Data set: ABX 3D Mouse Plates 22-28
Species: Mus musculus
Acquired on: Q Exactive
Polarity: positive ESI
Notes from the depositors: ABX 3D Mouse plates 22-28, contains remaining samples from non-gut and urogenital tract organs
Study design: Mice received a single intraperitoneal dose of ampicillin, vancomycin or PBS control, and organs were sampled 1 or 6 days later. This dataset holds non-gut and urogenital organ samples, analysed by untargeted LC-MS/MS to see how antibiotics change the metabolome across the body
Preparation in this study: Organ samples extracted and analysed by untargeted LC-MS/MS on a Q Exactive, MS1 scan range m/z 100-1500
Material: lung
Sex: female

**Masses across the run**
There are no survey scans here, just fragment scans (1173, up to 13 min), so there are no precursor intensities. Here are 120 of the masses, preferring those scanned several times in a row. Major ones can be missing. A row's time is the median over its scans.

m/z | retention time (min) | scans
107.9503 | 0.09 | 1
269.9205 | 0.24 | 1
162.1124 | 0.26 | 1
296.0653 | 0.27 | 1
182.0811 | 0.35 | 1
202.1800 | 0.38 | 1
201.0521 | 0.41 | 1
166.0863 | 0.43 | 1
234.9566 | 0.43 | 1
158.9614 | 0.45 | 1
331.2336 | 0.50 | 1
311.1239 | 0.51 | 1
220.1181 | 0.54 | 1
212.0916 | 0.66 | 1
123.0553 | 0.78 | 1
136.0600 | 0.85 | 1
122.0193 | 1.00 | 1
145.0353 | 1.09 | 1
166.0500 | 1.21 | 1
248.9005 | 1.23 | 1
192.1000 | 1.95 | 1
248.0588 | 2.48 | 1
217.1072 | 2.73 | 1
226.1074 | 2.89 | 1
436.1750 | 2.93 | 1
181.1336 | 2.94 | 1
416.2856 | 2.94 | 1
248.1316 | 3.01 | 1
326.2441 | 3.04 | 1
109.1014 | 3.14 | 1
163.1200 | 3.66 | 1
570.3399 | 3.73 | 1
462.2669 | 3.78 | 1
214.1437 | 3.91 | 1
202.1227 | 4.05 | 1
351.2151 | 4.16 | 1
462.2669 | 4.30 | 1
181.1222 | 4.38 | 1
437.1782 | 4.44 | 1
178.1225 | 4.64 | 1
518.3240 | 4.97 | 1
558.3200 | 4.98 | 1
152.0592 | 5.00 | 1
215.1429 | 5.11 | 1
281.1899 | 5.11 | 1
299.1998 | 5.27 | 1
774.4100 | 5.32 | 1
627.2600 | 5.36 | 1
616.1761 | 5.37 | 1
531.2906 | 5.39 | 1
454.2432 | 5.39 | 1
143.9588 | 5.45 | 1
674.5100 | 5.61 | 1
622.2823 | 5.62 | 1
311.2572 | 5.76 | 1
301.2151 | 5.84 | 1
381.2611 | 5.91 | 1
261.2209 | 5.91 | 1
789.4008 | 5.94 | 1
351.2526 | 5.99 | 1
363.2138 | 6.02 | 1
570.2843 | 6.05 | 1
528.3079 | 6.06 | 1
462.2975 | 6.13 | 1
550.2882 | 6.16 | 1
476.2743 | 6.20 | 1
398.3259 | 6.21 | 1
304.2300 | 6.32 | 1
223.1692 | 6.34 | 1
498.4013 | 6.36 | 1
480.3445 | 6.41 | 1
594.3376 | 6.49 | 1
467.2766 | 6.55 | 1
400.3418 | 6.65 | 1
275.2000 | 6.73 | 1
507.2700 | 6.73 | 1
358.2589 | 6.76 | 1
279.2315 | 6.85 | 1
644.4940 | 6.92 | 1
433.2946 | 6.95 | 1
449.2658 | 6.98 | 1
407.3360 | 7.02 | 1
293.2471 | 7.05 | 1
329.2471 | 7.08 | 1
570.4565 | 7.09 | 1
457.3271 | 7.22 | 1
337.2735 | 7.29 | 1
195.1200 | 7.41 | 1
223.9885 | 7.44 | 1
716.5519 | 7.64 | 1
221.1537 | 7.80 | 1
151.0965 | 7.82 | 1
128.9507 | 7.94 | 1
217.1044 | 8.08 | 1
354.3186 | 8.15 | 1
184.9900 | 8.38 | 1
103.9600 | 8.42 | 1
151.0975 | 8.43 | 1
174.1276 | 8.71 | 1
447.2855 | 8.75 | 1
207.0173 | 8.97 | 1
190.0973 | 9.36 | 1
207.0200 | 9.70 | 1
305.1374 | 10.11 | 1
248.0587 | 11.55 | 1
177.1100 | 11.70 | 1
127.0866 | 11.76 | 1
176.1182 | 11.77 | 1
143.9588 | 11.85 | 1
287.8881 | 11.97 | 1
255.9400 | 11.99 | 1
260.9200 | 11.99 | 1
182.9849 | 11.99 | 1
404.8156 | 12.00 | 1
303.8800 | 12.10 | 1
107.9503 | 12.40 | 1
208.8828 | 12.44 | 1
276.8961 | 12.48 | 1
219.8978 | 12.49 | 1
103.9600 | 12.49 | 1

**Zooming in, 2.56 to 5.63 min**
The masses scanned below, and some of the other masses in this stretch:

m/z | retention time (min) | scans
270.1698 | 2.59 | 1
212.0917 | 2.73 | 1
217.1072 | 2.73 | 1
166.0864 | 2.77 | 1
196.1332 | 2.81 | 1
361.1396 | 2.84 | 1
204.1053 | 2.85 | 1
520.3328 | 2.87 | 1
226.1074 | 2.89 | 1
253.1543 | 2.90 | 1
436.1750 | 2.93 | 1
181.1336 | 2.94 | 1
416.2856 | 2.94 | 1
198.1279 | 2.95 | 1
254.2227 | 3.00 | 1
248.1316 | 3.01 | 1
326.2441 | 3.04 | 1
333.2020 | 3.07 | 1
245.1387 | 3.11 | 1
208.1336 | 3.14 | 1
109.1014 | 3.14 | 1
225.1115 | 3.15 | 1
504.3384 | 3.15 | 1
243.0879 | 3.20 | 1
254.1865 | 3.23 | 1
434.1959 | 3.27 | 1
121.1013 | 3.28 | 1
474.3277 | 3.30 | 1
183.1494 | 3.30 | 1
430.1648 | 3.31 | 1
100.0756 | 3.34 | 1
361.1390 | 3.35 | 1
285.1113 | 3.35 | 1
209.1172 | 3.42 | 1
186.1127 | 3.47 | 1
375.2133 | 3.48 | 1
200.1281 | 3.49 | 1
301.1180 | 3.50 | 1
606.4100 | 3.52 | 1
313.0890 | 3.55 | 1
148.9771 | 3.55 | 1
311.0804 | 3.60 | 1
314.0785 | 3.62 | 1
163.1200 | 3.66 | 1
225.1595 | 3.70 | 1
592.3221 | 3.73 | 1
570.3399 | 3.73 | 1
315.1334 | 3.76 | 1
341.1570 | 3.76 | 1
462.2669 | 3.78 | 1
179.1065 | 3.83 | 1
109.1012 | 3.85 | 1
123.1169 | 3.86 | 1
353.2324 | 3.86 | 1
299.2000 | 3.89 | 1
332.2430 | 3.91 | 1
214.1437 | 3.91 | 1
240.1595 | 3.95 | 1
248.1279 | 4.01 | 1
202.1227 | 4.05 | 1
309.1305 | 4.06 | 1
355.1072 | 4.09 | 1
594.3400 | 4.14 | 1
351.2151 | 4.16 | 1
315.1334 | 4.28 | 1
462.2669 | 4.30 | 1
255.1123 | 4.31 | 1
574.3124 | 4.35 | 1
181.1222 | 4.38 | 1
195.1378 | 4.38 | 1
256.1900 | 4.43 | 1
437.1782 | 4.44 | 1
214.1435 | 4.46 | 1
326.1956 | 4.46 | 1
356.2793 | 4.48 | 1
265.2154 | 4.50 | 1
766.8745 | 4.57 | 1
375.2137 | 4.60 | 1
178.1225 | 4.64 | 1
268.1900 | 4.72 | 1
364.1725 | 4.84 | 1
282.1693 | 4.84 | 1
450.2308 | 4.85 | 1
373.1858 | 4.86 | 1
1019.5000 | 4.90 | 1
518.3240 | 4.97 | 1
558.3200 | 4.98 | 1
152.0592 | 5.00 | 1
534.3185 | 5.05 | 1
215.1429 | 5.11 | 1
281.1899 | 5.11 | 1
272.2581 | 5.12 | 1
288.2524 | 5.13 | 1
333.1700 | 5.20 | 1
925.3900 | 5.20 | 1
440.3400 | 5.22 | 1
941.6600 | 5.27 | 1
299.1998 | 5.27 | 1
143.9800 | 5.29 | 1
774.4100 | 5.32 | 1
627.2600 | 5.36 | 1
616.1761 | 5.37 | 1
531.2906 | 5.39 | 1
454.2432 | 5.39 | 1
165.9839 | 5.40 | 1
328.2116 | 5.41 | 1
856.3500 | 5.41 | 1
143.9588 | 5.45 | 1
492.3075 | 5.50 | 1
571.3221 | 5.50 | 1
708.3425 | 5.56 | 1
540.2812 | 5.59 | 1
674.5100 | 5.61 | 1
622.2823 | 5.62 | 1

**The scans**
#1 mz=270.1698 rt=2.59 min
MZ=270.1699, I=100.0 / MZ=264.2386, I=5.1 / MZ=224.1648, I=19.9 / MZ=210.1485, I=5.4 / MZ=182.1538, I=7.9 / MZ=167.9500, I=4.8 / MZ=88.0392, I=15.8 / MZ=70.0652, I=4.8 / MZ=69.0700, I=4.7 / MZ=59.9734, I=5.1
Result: The ion is C14H24NO4+. (p = 0.99).
Ranked candidates for C14H23NO4 [M+H]+:
CC(C)=CCCC(C)=CCNC(CC(=O)O)C(=O)O (0.24)
CCCCCC=CC=CCNC(CC(=O)O)C(=O)O (0.15)
CC1C(N(CC(=O)O)CC(=O)O)CC2CC1C2(C)C (0.04)
other (0.57)
Peaks:
69.0700 = C5H9+
70.0652 = C4H8N+
88.0392 = C3H6NO2+
182.1538 = C11H20NO+ loss of C3H4O3
210.1485 = C12H20NO2+ loss of C2H4O2
224.1648 = C13H22NO2+ loss of CH2O2
270.1699 = precursor

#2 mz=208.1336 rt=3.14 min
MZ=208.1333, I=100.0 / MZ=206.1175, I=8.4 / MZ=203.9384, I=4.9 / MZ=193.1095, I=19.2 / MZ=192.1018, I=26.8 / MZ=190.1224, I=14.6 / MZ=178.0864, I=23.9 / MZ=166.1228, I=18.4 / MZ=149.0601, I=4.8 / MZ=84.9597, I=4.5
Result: The ion is C12H18NO2+. (p = 0.99).
Peaks:
149.0601 = C9H9O2+ loss of C3H9N
166.1228 = C10H16NO+ loss of C2H2O
178.0864 = C10H12NO2+ loss of C2H6
190.1224 = C12H16NO+ loss of H2O
192.1018 = C11H14NO2+ loss of CH4
193.1095 = C11H15NO2+•
208.1333 = precursor

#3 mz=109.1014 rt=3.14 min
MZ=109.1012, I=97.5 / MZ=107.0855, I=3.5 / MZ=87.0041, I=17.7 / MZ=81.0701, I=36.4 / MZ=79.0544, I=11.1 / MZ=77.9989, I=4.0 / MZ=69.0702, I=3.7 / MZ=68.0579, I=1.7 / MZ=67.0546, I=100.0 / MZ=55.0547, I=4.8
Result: The ion is C8H13+. (p = 1.00).
Peaks:
55.0547 = C4H7+ loss of C4H6
67.0546 = C5H7+ loss of C3H6
79.0544 = C6H7+ loss of C2H6
81.0701 = C6H9+ loss of C2H4
109.1012 = precursor

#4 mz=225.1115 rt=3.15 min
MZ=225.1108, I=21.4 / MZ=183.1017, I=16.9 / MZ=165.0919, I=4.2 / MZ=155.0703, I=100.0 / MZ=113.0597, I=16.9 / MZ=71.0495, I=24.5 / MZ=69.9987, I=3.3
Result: C12H17O4+; most likely C12H16O4 as [M+H]+. No structure assigned. (p = 0.98).
Ranked candidates for C12H16O4 [M+H]+:
4-butanoyl-2,2-dimethylcyclohexane-1,3,5-trione, CCCC(=O)C1C(=O)CC(=O)C(C)(C)C1=O (0.36)
3-butanoyl-6-propylpyran-2,4-dione, CCCC(=O)C1C(=O)C=C(CCC)OC1=O (0.23)
2-acetyl-2-(3-oxobutyl)cyclohexane-1,3-dione, CC(=O)CCC1(C(C)=O)C(=O)CCCC1=O (0.08)
other (0.33)
Peaks:
71.0495 = C4H7O+
113.0597 = C6H9O2+
155.0703 = C8H11O3+ loss of C4H6O
165.0919 = C10H13O2+ loss of C2H4O2
183.1017 = C10H15O3+ loss of C2H2O
225.1108 = precursor

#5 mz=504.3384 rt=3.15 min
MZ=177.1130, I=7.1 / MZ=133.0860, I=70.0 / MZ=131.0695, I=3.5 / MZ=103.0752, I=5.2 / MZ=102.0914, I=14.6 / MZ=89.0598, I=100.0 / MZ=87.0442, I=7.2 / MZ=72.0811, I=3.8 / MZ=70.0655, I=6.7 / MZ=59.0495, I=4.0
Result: C22H50NO11+; most likely C22H46O11 as [M+NH4]+. No structure assigned. (p = 0.97).
Ranked candidates for C22H46O11 [M+NH4]+:
CC(O)COC(C)COCCOCCOCCOCCOCCOCCOCCOCCO (in silico) (0.08)
COCCOCCOCCOCCOCCOCCOCCOCCOCCOCCOC (0.08)
COCCOCCOCCOCCOCCOCCOCCOCCOCCOCCCO (0.03)
other (0.81)
Peaks:
59.0495 = C3H7O+
87.0442 = C4H7O2+
89.0598 = C4H9O2+
103.0752 = C5H11O2+
133.0860 = C6H13O3+
177.1130 = C8H17O4+

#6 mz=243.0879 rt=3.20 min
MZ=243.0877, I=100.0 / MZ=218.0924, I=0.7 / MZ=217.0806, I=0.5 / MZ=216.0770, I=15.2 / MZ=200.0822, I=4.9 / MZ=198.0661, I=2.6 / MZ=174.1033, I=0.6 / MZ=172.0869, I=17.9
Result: lumichrome, Cc1cc2nc3[nH]c(=O)[nH]c(=O)c3nc2cc1C; C12H10N4O2, [M+H]+. No standard was run. (p = 0.95).
Ranked candidates for C12H10N4O2 [M+H]+:
lumichrome, Cc1cc2nc3[nH]c(=O)[nH]c(=O)c3nc2cc1C (0.95)
other (0.05)
Peaks:
172.0869 = C10H10N3+ loss of C2HNO2
198.0661 = C11H8N3O+ loss of CH3NO
200.0822 = C11H10N3O+ loss of HNCO
216.0770 = C11H10N3O2+ loss of HCN
243.0877 = precursor

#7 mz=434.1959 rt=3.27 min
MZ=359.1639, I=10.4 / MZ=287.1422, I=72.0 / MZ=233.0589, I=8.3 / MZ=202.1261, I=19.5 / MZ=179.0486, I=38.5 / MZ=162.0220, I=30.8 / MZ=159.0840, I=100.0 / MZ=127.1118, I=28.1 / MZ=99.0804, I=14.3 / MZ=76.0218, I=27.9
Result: C18H32N3O7S+; most likely C18H31N3O7S as [M+H]+. No structure assigned. (p = 0.99). Class: Carboxylic acids and derivatives.
Ranked candidates for C18H31N3O7S [M+H]+:
CCCCCC(=O)CCSCC(NC(=O)CCC(N)C(=O)O)C(=O)NCC(=O)O (in silico) (0.21)
other (0.79)
Peaks:
76.0218 = C2H6NS+
99.0804 = C6H11O+
127.1118 = C8H15O+
159.0840 = C8H15OS+
162.0220 = C5H8NO3S+
202.1261 = C10H20NOS+
287.1422 = C13H23N2O3S+
359.1639 = C16H27N2O5S+ loss of C2H5NO2

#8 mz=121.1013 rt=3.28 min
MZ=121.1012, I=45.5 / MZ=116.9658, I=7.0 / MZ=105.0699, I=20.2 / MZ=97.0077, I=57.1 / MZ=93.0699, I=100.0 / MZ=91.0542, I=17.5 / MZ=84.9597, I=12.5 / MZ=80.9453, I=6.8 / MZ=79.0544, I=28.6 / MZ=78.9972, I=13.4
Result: The ion is C9H13+. (p = 1.00).
Peaks:
79.0544 = C6H7+ loss of C3H6
91.0542 = C7H7+ loss of C2H6
93.0699 = C7H9+ loss of C2H4
105.0699 = C8H9+ loss of CH4
121.1012 = precursor

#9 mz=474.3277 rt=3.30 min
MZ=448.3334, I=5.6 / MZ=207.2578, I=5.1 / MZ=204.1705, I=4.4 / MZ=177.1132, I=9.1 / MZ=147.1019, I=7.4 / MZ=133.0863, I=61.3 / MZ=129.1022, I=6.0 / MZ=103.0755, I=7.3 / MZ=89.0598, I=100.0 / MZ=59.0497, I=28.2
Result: C21H48NO10+; most likely C21H44O10 as [M+NH4]+. No structure assigned. (p = 0.98).
Ranked candidates for C21H44O10 [M+NH4]+:
CCOCCOCCOCCOCCOCCOCCOCCOCCOCCOC (0.12)
other (0.88)
Peaks:
59.0497 = C3H7O+
89.0598 = C4H9O2+
103.0755 = C5H11O2+
133.0863 = C6H13O3+
147.1019 = C7H15O3+

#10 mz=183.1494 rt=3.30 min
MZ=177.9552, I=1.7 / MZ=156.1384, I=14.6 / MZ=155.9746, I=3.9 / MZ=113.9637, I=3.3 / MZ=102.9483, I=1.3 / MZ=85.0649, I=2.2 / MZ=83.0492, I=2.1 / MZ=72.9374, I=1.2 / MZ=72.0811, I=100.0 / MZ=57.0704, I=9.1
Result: C10H19N2O+; most likely C10H18N2O as [M+H]+. No structure assigned. (p = 0.96).
Peaks:
57.0704 = C4H9+
72.0811 = C4H10N+
156.1384 = C9H18NO+ loss of HCN

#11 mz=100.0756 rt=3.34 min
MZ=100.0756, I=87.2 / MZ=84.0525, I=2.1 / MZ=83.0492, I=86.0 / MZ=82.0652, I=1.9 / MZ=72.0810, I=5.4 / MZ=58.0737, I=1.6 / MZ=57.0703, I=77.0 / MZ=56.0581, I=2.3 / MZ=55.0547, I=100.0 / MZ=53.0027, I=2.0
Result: The ion is C5H10NO+. (p = 1.00).
Peaks:
55.0547 = C4H7+ loss of CH3NO
57.0703 = C4H9+ loss of HNCO
72.0810 = C4H10N+ loss of CO
83.0492 = C5H7O+ loss of NH3
100.0756 = precursor

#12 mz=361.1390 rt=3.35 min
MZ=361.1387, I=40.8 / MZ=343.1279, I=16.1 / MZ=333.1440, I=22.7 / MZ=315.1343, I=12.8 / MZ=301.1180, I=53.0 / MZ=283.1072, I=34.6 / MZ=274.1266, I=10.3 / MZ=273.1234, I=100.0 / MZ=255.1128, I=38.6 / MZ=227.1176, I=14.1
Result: C18H21N2O6+; most likely C18H20N2O6 as [M+H]+. No structure assigned. (p = 0.97).
Ranked candidates for C18H20N2O6 [M+H]+:
CC1=C(CCC(=O)O)C(=Cc2[nH]c(C=O)c(C)c2CCC(=O)O)NC1=O (in silico) (0.09)
Cc1c(-c2[nH]c(C=O)c(CCC(=O)O)c2C)[nH]c(C=O)c1CCC(=O)O (in silico) (0.03)
Cc1c(C=O)[nH]c(-c2[nH]c(C=O)c(C)c2CCC(=O)O)c1CCC(=O)O (in silico) (0.03)
other (0.85)
Peaks:
227.1176 = C14H15N2O+
255.1128 = C15H15N2O2+
273.1234 = C15H17N2O3+ loss of C3H4O3
283.1072 = C16H15N2O3+ loss of C2H6O3
301.1180 = C16H17N2O4+ loss of C2H4O2
315.1343 = C17H19N2O4+ loss of CH2O2
333.1440 = C17H21N2O5+ loss of CO
343.1279 = C18H19N2O5+ loss of H2O
361.1387 = precursor

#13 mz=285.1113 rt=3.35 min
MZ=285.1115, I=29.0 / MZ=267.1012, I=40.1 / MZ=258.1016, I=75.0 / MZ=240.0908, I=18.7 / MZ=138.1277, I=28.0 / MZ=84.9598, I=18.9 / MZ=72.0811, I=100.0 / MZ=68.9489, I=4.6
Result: Tentative formulas, best first: C9H21N2O6S+ 0.83. If right, neutral C9H20N2O6S, [M+H]+. Assuming C9H21N2O6S+: assigned ions: 267.1012 C9H19N2O5S+, 258.1016 C8H20NO6S+, 240.0908 C8H18NO5S+, 138.1277 C9H16N+, 72.0811 C4H10N+. Mass differences fit H2O to 267.1012, HCN to 258.1016, CH3NO to 240.0908.

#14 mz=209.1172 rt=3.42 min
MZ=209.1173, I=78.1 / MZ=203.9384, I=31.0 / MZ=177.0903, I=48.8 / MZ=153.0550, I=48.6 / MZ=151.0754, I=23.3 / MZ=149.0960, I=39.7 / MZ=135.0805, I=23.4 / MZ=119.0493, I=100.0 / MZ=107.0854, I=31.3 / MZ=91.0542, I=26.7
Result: The ion is C12H17O3+. (p = 1.00).
Peaks:
91.0542 = C7H7+
107.0854 = C8H11+
119.0493 = C8H7O+ loss of C4H10O2
135.0805 = C9H11O+ loss of C3H6O2
149.0960 = C10H13O+ loss of C2H4O2
151.0754 = C9H11O2+ loss of C3H6O
153.0550 = C8H9O3+ loss of C4H8
177.0903 = C11H13O2+ loss of CH4O
209.1173 = precursor

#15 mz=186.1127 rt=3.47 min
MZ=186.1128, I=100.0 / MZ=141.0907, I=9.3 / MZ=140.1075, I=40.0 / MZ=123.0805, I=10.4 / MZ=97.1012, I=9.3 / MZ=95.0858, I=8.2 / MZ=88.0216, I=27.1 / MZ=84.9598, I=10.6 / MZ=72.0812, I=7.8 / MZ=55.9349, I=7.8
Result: The ion is C9H16NO3+. (p = 0.96).
Peaks:
72.0812 = C4H10N+
95.0858 = C7H11+ loss of C2H5NO3
97.1012 = C7H13+ loss of C2H3NO3
123.0805 = C8H11O+ loss of CH5NO2
140.1075 = C8H14NO+ loss of CH2O2
141.0907 = C8H13O2+ loss of CH3NO
186.1128 = precursor

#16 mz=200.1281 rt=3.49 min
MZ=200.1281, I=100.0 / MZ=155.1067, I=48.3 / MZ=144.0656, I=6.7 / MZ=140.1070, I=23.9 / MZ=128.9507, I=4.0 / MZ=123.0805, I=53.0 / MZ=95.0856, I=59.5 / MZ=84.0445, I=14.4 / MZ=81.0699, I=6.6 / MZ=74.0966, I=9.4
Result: The ion is C10H18NO3+. (p = 0.97).
Peaks:
74.0966 = C4H12N+
81.0699 = C6H9+
84.0445 = C4H6NO+
95.0856 = C7H11+
123.0805 = C8H11O+ loss of C2H7NO2
140.1070 = C8H14NO+ loss of C2H4O2
144.0656 = C6H10NO3+ loss of C4H8
155.1067 = C9H15O2+ loss of CH3NO
200.1281 = precursor

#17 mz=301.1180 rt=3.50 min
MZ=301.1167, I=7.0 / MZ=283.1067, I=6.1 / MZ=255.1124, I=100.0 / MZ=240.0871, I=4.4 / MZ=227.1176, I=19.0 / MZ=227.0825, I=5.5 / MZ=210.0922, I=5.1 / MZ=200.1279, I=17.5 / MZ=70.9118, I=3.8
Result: C16H17N2O4+; most likely C16H16N2O4 as [M+H]+. No structure assigned. (p = 0.82).
Ranked candidates for C16H16N2O4 [M+H]+:
C=CC1=C(C)C(=CC2=C(C)C(=CCC(=O)O)C(=O)N2)NC1=O (in silico) (0.05)
C=CC1=C(C)C(=O)NC1=CC1=C(C)C(=CCC(=O)O)C(=O)N1 (in silico) (0.05)
other (0.90)
Peaks:
210.0922 = C14H12NO+ loss of C2H5NO3
227.0825 = C13H11N2O2+ loss of C3H6O2
227.1176 = C14H15N2O+ loss of C2H2O3
255.1124 = C15H15N2O2+ loss of CH2O2
283.1067 = C16H15N2O3+ loss of H2O
301.1167 = precursor

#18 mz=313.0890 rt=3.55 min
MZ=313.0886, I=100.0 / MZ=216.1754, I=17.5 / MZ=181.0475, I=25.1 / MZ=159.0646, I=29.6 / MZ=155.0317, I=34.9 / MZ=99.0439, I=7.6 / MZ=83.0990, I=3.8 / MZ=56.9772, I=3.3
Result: C12H18NaO8+; most likely C12H18O8 as [M+Na]+. No structure assigned. (p = 0.98).
Ranked candidates for C12H18O8 [M+Na]+:
COC(=O)CCC(=O)OCCOC(=O)CCC(=O)OC (0.07)
2,3-diacetyloxypropyl 2-acetyloxypropanoate, CC(=O)OCC(COC(=O)C(C)OC(C)=O)OC(C)=O (0.06)
2-(2-acetyloxypropanoyloxy)ethyl 2-acetyloxypropanoate, CC(=O)OC(C)C(=O)OCCOC(=O)C(C)OC(C)=O (0.05)
2-(3-acetyloxypropanoyloxy)ethyl 3-acetyloxypropanoate, CC(=O)OCCC(=O)OCCOC(=O)CCOC(C)=O (0.03)
other (0.79)
Peaks:
99.0439 = C5H7O2+
155.0317 = C5H8NaO4+
159.0646 = C7H11O4+
181.0475 = C7H10NaO4+
313.0886 = precursor

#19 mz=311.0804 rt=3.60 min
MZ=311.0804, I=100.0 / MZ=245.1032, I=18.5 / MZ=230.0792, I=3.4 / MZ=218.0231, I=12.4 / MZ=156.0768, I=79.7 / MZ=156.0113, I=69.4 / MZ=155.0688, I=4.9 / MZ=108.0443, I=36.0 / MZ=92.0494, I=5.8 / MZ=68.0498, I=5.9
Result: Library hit: Sulfadimethoxine; C12H14N4O4S; [M+H]+; COc1cc(NS(=O)(=O)c2ccc(N)cc2)nc(OC)n1. The isomer Sulfadoxine (COc1ncnc(NS(=O)(=O)c2ccc(N)cc2)c1OC) fits about as well.
Peaks:
92.0494 = C6H6N+
108.0443 = C6H6NO+
156.0113 = C6H6NO2S+
156.0768 = C6H10N3O2+
218.0231 = C6H8N3O4S+ loss of C6H7N
245.1032 = C12H13N4O2+ loss of H2O2S
311.0804 = precursor

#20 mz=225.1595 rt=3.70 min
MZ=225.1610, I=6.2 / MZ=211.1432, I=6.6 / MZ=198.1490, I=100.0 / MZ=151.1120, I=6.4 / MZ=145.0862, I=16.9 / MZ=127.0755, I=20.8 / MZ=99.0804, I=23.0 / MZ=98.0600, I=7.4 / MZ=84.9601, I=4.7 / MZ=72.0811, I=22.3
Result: The ion is best explained as C12H21N2O2+.
Peaks:
72.0811 = C4H10N+
98.0600 = C5H8NO+
99.0804 = C6H11O+
127.0755 = C7H11O2+ loss of C5H10N2
151.1120 = C10H15O+ loss of C2H6N2O
198.1490 = C11H20NO2+ loss of HCN
211.1432 = C11H19N2O2+ loss of CH2
225.1610 = precursor

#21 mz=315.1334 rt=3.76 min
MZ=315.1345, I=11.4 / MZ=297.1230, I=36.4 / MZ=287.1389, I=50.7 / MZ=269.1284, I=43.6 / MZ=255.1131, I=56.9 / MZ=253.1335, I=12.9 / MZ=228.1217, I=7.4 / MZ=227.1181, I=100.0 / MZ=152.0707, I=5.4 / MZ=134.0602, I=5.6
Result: C17H19N2O4+; most likely C17H18N2O4 as [M+H]+. No structure assigned. (p = 0.81).
Ranked candidates for C17H18N2O4 [M+H]+:
C=CC1=C(C)C(=O)NC1=Cc1[nH]c(C=O)c(CCC(=O)O)c1C (0.23)
C=CC1=C(C)C(=Cc2[nH]c(C=O)c(CCC(=O)O)c2C)NC1=O (0.06)
other (0.71)
Peaks:
134.0602 = C8H8NO+
152.0707 = C8H10NO2+
227.1181 = C14H15N2O+ loss of C3H4O3
253.1335 = C16H17N2O+ loss of CH2O3
255.1131 = C15H15N2O2+ loss of C2H4O2
269.1284 = C16H17N2O2+ loss of CH2O2
287.1389 = C16H19N2O3+ loss of CO
297.1230 = C17H17N2O3+ loss of H2O
315.1345 = precursor

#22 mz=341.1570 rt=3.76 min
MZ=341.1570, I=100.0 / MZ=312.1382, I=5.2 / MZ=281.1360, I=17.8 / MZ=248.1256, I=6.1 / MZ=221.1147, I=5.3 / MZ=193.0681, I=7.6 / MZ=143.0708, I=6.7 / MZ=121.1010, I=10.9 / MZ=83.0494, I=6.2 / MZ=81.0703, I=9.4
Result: C15H26NaO7+; most likely C15H26O7 as [M+Na]+. No structure assigned. (p = 0.91).
Peaks:
81.0703 = C6H9+
83.0494 = C5H7O+
121.1010 = C9H13+
143.0708 = C7H11O3+
221.1147 = C11H18NaO3+
281.1360 = C13H22NaO5+ loss of C2H4O2
341.1570 = precursor

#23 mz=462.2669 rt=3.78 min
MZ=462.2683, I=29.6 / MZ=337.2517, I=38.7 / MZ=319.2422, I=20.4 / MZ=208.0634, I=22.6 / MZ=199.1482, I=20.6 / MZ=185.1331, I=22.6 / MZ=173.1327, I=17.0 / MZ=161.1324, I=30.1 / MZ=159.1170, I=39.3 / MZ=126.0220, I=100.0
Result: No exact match. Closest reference: taurohyocholic acid, CC(CCC(=O)NCCS(=O)(=O)O)C1CCC2C3C(O)C(O)C4CC(O)CCC4(C)C3CCC12C ([M+H-2H2O]+ 480.2778), shifted by -18.0106 (-H2O). That gives C26H40NO4S+. The scaffold is a hypothesis.
Peaks:
126.0220 = C2H8NO3S+
159.1170 = C12H15+
161.1324 = C12H17+
173.1327 = C13H17+
185.1331 = C14H17+
199.1482 = C15H19+
208.0634 = C7H14NO4S+
319.2422 = C24H31+
337.2517 = C24H33O+
462.2683 = precursor

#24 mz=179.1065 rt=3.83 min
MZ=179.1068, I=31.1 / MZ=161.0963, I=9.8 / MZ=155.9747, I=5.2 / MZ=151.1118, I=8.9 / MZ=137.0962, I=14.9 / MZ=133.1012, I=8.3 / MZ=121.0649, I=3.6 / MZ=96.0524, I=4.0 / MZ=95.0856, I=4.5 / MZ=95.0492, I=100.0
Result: The ion is C11H15O2+. (p = 1.00).
Peaks:
95.0492 = C6H7O+ loss of C5H8O
95.0856 = C7H11+ loss of C4H4O2
133.1012 = C10H13+ loss of CH2O2
137.0962 = C9H13O+ loss of C2H2O
151.1118 = C10H15O+ loss of CO
161.0963 = C11H13O+ loss of H2O
179.1068 = precursor

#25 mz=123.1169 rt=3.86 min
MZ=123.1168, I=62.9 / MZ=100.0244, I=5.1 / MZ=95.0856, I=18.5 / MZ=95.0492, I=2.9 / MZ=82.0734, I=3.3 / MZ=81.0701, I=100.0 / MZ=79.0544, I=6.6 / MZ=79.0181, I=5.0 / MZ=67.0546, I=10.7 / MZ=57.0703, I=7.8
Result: The ion is C9H15+. (p = 1.00).
Peaks:
57.0703 = C4H9+ loss of C5H6
67.0546 = C5H7+ loss of C4H8
79.0544 = C6H7+ loss of C3H8
81.0701 = C6H9+ loss of C3H6
95.0856 = C7H11+ loss of C2H4
123.1168 = precursor

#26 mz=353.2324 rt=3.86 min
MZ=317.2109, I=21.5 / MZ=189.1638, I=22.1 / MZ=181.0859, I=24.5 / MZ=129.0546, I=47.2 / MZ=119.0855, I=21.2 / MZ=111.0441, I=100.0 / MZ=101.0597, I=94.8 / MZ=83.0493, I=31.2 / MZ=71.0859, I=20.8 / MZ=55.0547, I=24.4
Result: The ion is C20H33O5+. (p = 1.00).
Peaks:
55.0547 = C4H7+
71.0859 = C5H11+
83.0493 = C5H7O+
101.0597 = C5H9O2+
111.0441 = C6H7O2+
119.0855 = C9H11+
129.0546 = C6H9O3+
181.0859 = C10H13O3+
189.1638 = C14H21+
317.2109 = C20H29O3+ loss of 2 H2O

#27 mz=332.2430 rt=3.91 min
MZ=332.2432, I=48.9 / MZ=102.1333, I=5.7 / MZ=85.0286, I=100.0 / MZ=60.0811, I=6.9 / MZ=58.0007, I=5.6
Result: The ion is C17H34NO5+. (p = 0.94).
Peaks:
60.0811 = C3H10N+
85.0286 = C4H5O2+
332.2432 = precursor

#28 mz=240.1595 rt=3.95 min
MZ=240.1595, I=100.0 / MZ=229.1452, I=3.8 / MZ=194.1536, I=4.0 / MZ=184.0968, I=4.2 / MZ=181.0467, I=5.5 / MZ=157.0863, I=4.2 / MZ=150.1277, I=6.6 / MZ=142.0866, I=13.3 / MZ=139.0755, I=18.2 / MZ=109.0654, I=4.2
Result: The ion is C13H22NO3+. (p = 0.90).
Peaks:
109.0654 = C7H9O+
139.0755 = C8H11O2+
142.0866 = C7H12NO2+ loss of C6H10O
150.1277 = C10H16N+ loss of C3H6O3
157.0863 = C8H13O3+ loss of C5H9N
184.0968 = C9H14NO3+ loss of C4H8
194.1536 = C12H20NO+ loss of CH2O2
240.1595 = precursor

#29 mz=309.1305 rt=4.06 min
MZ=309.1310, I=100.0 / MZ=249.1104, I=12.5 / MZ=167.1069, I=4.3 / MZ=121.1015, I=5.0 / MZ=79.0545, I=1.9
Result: C14H22NaO6+; most likely C14H22O6 as [M+Na]+. No structure assigned. (p = 0.99).
Peaks:
79.0545 = C6H7+
121.1015 = C9H13+
167.1069 = C10H15O2+
249.1104 = C12H18NaO4+ loss of C2H4O2
309.1310 = precursor

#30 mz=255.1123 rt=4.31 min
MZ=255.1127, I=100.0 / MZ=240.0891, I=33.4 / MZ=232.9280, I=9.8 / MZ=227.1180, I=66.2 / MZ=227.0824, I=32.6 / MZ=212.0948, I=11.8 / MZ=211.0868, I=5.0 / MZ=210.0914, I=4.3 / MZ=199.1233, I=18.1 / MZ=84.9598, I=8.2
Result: Best ion formula, uncertain: C15H15N2O2+. (p = 0.89).
Peaks:
199.1233 = C13H15N2+ loss of C2O2
210.0914 = C14H12NO+ loss of CH3NO
211.0868 = C13H11N2O+ loss of C2H4O
212.0948 = C13H12N2O+•
227.0824 = C13H11N2O2+ loss of C2H4
227.1180 = C14H15N2O+ loss of CO
240.0891 = C14H12N2O2+•
255.1127 = precursor

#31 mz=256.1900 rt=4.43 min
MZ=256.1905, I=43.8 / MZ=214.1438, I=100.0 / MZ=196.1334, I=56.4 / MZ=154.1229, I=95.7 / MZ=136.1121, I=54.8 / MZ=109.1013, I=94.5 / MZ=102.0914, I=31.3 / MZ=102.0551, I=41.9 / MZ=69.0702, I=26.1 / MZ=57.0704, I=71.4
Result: The ion is C14H26NO3+. (p = 0.95).
Peaks:
57.0704 = C4H9+
69.0702 = C5H9+
102.0551 = C4H8NO2+
102.0914 = C5H12NO+
109.1013 = C8H13+
136.1121 = C9H14N+
154.1229 = C9H16NO+
196.1334 = C11H18NO2+ loss of C3H8O
214.1438 = C11H20NO3+ loss of C3H6
256.1905 = precursor

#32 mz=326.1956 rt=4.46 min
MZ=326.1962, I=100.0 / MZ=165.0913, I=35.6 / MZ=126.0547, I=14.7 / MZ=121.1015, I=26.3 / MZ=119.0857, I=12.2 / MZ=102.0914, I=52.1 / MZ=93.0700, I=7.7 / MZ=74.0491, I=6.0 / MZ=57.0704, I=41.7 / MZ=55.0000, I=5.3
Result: The ion is C17H28NO5+. (p = 0.96).
Peaks:
57.0704 = C4H9+
93.0700 = C7H9+
102.0914 = C5H12NO+
119.0857 = C9H11+
121.1015 = C9H13+
126.0547 = C6H8NO2+
165.0913 = C10H13O2+
326.1962 = precursor

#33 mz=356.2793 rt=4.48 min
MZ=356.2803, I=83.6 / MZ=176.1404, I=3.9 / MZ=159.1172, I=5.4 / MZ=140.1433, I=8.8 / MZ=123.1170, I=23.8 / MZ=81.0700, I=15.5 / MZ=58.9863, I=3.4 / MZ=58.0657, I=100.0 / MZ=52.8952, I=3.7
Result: The ion is C20H38NO4+. (p = 1.00). Class: Fatty Acyls.
Peaks:
58.0657 = C3H8N+
81.0700 = C6H9+
123.1170 = C9H15+
140.1433 = C9H18N+
159.1172 = C12H15+
356.2803 = precursor

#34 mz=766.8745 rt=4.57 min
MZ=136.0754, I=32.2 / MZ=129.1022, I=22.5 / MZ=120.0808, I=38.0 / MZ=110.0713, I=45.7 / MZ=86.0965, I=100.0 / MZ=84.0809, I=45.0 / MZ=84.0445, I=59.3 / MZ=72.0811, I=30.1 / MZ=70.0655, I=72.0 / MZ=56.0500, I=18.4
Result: Small ions: 129.1022 C6H13N2O+, 120.0808 C8H10N+, 110.0713 C5H8N3+, 86.0965 C5H12N+, 84.0809 C5H10N+, 84.0445 C4H6NO+, 72.0811 C4H10N+, 70.0655 C4H8N+, 56.0500 C3H6N+.

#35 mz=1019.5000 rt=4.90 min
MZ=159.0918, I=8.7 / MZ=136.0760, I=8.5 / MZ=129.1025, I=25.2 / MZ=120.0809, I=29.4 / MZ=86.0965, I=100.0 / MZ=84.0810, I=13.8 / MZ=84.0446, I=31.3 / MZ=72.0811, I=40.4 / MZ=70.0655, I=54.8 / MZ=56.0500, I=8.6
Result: Small ions: 159.0918 C10H11N2+, 136.0760 C8H10NO+, 129.1025 C6H13N2O+, 120.0809 C8H10N+, 86.0965 C5H12N+, 84.0810 C5H10N+, 84.0446 C4H6NO+, 72.0811 C4H10N+, 70.0655 C4H8N+, 56.0500 C3H6N+.

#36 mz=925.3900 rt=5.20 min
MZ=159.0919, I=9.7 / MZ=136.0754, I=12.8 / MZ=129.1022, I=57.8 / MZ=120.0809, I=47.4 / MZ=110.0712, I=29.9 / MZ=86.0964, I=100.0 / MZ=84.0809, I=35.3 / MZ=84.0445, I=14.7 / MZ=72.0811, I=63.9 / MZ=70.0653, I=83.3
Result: Small ions: 159.0919 C10H11N2+, 129.1022 C6H13N2O+, 120.0809 C8H10N+, 110.0712 C5H8N3+, 86.0964 C5H12N+, 84.0809 C5H10N+, 84.0445 C4H6NO+, 72.0811 C4H10N+, 70.0653 C4H8N+.

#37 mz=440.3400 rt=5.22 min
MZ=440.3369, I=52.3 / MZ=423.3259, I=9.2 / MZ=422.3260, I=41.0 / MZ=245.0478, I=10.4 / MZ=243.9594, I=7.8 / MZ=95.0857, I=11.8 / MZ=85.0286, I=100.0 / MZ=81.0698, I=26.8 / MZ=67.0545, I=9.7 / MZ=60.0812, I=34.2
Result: Small ions: 95.0857 C7H11+, 85.0286 C4H5O2+, 81.0698 C6H9+, 67.0545 C5H7+, 60.0812 C3H10N+.

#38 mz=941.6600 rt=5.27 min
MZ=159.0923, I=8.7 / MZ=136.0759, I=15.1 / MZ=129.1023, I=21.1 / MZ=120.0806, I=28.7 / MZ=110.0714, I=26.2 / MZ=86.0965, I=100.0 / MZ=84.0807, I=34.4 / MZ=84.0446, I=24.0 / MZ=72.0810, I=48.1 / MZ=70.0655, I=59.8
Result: Small ions: 159.0923 C10H11N2+, 136.0759 C8H10NO+, 129.1023 C6H13N2O+, 120.0806 C8H10N+, 110.0714 C5H8N3+, 86.0965 C5H12N+, 84.0807 C5H10N+, 84.0446 C4H6NO+, 72.0810 C4H10N+, 70.0655 C4H8N+.

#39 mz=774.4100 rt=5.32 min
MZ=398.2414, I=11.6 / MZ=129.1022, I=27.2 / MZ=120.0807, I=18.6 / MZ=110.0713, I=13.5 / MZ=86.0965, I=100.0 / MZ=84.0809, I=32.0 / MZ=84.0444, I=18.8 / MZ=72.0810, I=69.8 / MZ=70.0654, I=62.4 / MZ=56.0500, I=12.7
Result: Small ions: 129.1022 C6H13N2O+, 120.0807 C8H10N+, 110.0713 C5H8N3+, 86.0965 C5H12N+, 84.0809 C5H10N+, 84.0444 C4H6NO+, 72.0810 C4H10N+, 70.0654 C4H8N+, 56.0500 C3H6N+.

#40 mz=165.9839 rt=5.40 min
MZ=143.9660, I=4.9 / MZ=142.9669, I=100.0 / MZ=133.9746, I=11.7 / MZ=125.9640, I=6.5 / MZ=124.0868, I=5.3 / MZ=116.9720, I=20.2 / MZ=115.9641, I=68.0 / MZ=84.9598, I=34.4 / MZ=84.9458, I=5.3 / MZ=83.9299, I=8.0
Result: Likely inorganic or metal-containing ion. (p = 0.80)

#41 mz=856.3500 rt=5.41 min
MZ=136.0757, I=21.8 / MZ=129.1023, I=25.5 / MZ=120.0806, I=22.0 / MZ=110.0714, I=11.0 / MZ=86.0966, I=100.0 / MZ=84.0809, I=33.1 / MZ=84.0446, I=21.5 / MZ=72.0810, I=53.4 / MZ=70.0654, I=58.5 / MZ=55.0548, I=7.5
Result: Small ions: 136.0757 C8H10NO+, 129.1023 C6H13N2O+, 120.0806 C8H10N+, 110.0714 C5H8N3+, 86.0966 C5H12N+, 84.0809 C5H10N+, 84.0446 C4H6NO+, 72.0810 C4H10N+, 70.0654 C4H8N+, 55.0548 C4H7+.

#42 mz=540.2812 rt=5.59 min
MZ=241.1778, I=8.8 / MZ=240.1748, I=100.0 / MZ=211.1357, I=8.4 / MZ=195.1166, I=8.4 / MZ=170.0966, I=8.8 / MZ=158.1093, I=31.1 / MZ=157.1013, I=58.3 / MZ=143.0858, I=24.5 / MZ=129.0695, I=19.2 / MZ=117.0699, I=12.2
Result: Tentative formulas, best first: C27H42NO10+ 0.41. Small ions: 170.0966 C12H12N+, 157.1013 C12H13+, 143.0858 C11H11+, 129.0695 C10H9+, 117.0699 C9H9+.

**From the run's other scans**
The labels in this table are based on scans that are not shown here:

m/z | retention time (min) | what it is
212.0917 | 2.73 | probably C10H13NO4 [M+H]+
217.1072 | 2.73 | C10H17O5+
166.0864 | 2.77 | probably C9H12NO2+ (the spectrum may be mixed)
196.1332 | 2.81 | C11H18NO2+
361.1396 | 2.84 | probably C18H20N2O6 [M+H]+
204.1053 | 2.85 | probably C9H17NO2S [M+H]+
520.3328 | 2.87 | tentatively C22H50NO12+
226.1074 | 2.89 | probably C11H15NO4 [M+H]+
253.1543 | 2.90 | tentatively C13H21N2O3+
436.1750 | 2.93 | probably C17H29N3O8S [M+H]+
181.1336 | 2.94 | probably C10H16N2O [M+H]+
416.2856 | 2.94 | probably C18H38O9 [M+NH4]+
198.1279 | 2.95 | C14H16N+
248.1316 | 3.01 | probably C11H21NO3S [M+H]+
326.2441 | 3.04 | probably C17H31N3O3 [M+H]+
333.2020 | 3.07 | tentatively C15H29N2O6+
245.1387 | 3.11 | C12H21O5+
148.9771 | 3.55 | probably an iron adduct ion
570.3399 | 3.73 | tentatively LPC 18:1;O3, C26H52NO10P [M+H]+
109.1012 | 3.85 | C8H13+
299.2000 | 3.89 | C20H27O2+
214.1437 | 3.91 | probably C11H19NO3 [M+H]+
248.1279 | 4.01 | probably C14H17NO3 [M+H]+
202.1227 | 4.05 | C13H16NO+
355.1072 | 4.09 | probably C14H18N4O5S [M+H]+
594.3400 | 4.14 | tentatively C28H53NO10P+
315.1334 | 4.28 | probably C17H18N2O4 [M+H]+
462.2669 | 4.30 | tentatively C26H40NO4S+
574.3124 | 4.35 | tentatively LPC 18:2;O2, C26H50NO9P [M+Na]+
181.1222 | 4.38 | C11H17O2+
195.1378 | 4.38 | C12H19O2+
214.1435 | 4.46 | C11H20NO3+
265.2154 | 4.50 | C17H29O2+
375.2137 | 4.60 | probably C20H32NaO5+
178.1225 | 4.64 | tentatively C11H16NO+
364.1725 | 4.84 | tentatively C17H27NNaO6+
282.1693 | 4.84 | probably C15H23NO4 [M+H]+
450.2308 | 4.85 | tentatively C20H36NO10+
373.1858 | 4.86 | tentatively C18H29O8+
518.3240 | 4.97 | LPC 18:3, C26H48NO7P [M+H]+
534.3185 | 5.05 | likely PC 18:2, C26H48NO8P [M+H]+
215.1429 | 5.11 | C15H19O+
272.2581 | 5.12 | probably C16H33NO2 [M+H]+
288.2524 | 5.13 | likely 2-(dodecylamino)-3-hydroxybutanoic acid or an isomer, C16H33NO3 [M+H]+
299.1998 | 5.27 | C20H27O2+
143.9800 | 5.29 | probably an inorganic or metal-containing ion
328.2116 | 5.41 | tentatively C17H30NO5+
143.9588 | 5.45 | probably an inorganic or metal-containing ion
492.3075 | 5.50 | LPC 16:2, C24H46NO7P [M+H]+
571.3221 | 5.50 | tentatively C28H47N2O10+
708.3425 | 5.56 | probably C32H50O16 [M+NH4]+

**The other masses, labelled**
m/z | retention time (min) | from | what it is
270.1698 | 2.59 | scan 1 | C14H24NO4+
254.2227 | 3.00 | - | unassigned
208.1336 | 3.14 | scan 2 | C12H18NO2+
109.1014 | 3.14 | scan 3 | C8H13+
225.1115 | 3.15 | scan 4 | probably C12H16O4 [M+H]+
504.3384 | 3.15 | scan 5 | probably C22H46O11 [M+NH4]+
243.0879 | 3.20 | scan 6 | lumichrome, C12H10N4O2 [M+H]+
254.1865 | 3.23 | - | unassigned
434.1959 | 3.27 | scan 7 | probably C18H31N3O7S [M+H]+
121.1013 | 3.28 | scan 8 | C9H13+
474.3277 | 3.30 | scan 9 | probably C21H44O10 [M+NH4]+
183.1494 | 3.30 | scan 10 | probably C10H18N2O [M+H]+
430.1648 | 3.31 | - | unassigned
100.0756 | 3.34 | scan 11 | C5H10NO+
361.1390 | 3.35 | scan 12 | probably C18H20N2O6 [M+H]+
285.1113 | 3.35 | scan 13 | unassigned
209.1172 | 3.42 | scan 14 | C12H17O3+
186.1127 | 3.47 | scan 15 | C9H16NO3+
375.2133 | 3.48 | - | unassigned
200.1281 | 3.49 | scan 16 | C10H18NO3+
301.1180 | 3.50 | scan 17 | probably C16H16N2O4 [M+H]+
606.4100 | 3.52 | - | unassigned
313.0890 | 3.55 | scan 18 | probably C12H18O8 [M+Na]+
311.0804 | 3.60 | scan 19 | putatively Sulfadimethoxine or an isomer, C12H14N4O4S [M+H]+, often an added standard
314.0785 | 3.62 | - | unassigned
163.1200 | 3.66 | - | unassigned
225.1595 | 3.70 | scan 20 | C12H21N2O2+
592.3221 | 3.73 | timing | probably [M+Na]+ of the molecule that gives 570.3399 (tentatively LPC 18:1;O3)
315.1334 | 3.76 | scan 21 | probably C17H18N2O4 [M+H]+
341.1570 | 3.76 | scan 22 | probably C15H26O7 [M+Na]+
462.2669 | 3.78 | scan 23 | C26H40NO4S+
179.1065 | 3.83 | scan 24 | C11H15O2+
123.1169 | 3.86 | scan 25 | C9H15+
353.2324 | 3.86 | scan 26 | C20H33O5+
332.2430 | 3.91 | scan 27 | C17H34NO5+
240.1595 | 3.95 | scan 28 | C13H22NO3+
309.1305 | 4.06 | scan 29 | probably C14H22O6 [M+Na]+
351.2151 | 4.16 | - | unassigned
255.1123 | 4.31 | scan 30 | tentatively C15H15N2O2+
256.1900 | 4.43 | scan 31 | C14H26NO3+
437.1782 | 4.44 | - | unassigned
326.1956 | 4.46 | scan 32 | C17H28NO5+
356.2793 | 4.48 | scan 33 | C20H38NO4+
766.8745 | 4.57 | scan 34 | unassigned
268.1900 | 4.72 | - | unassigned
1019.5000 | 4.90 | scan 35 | unassigned
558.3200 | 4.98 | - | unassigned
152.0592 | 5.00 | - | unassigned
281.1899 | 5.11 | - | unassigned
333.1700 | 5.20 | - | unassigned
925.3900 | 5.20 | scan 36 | unassigned
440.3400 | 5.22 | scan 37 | unassigned
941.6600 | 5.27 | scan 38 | unassigned
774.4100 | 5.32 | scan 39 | unassigned
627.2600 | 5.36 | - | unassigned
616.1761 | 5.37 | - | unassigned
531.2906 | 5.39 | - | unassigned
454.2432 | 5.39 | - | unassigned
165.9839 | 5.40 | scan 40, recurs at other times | probably an inorganic or metal-containing ion (perhaps background, or a peak's tail)
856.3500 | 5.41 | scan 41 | unassigned
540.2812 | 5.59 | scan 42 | unassigned
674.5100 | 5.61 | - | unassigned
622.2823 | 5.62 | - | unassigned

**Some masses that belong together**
- At 3.73 min, 2 masses probably come from one molecule, tentatively LPC 18:1;O3 (C26H52NO10P): 570.3399 [M+H]+ and 592.3221 [M+Na]+.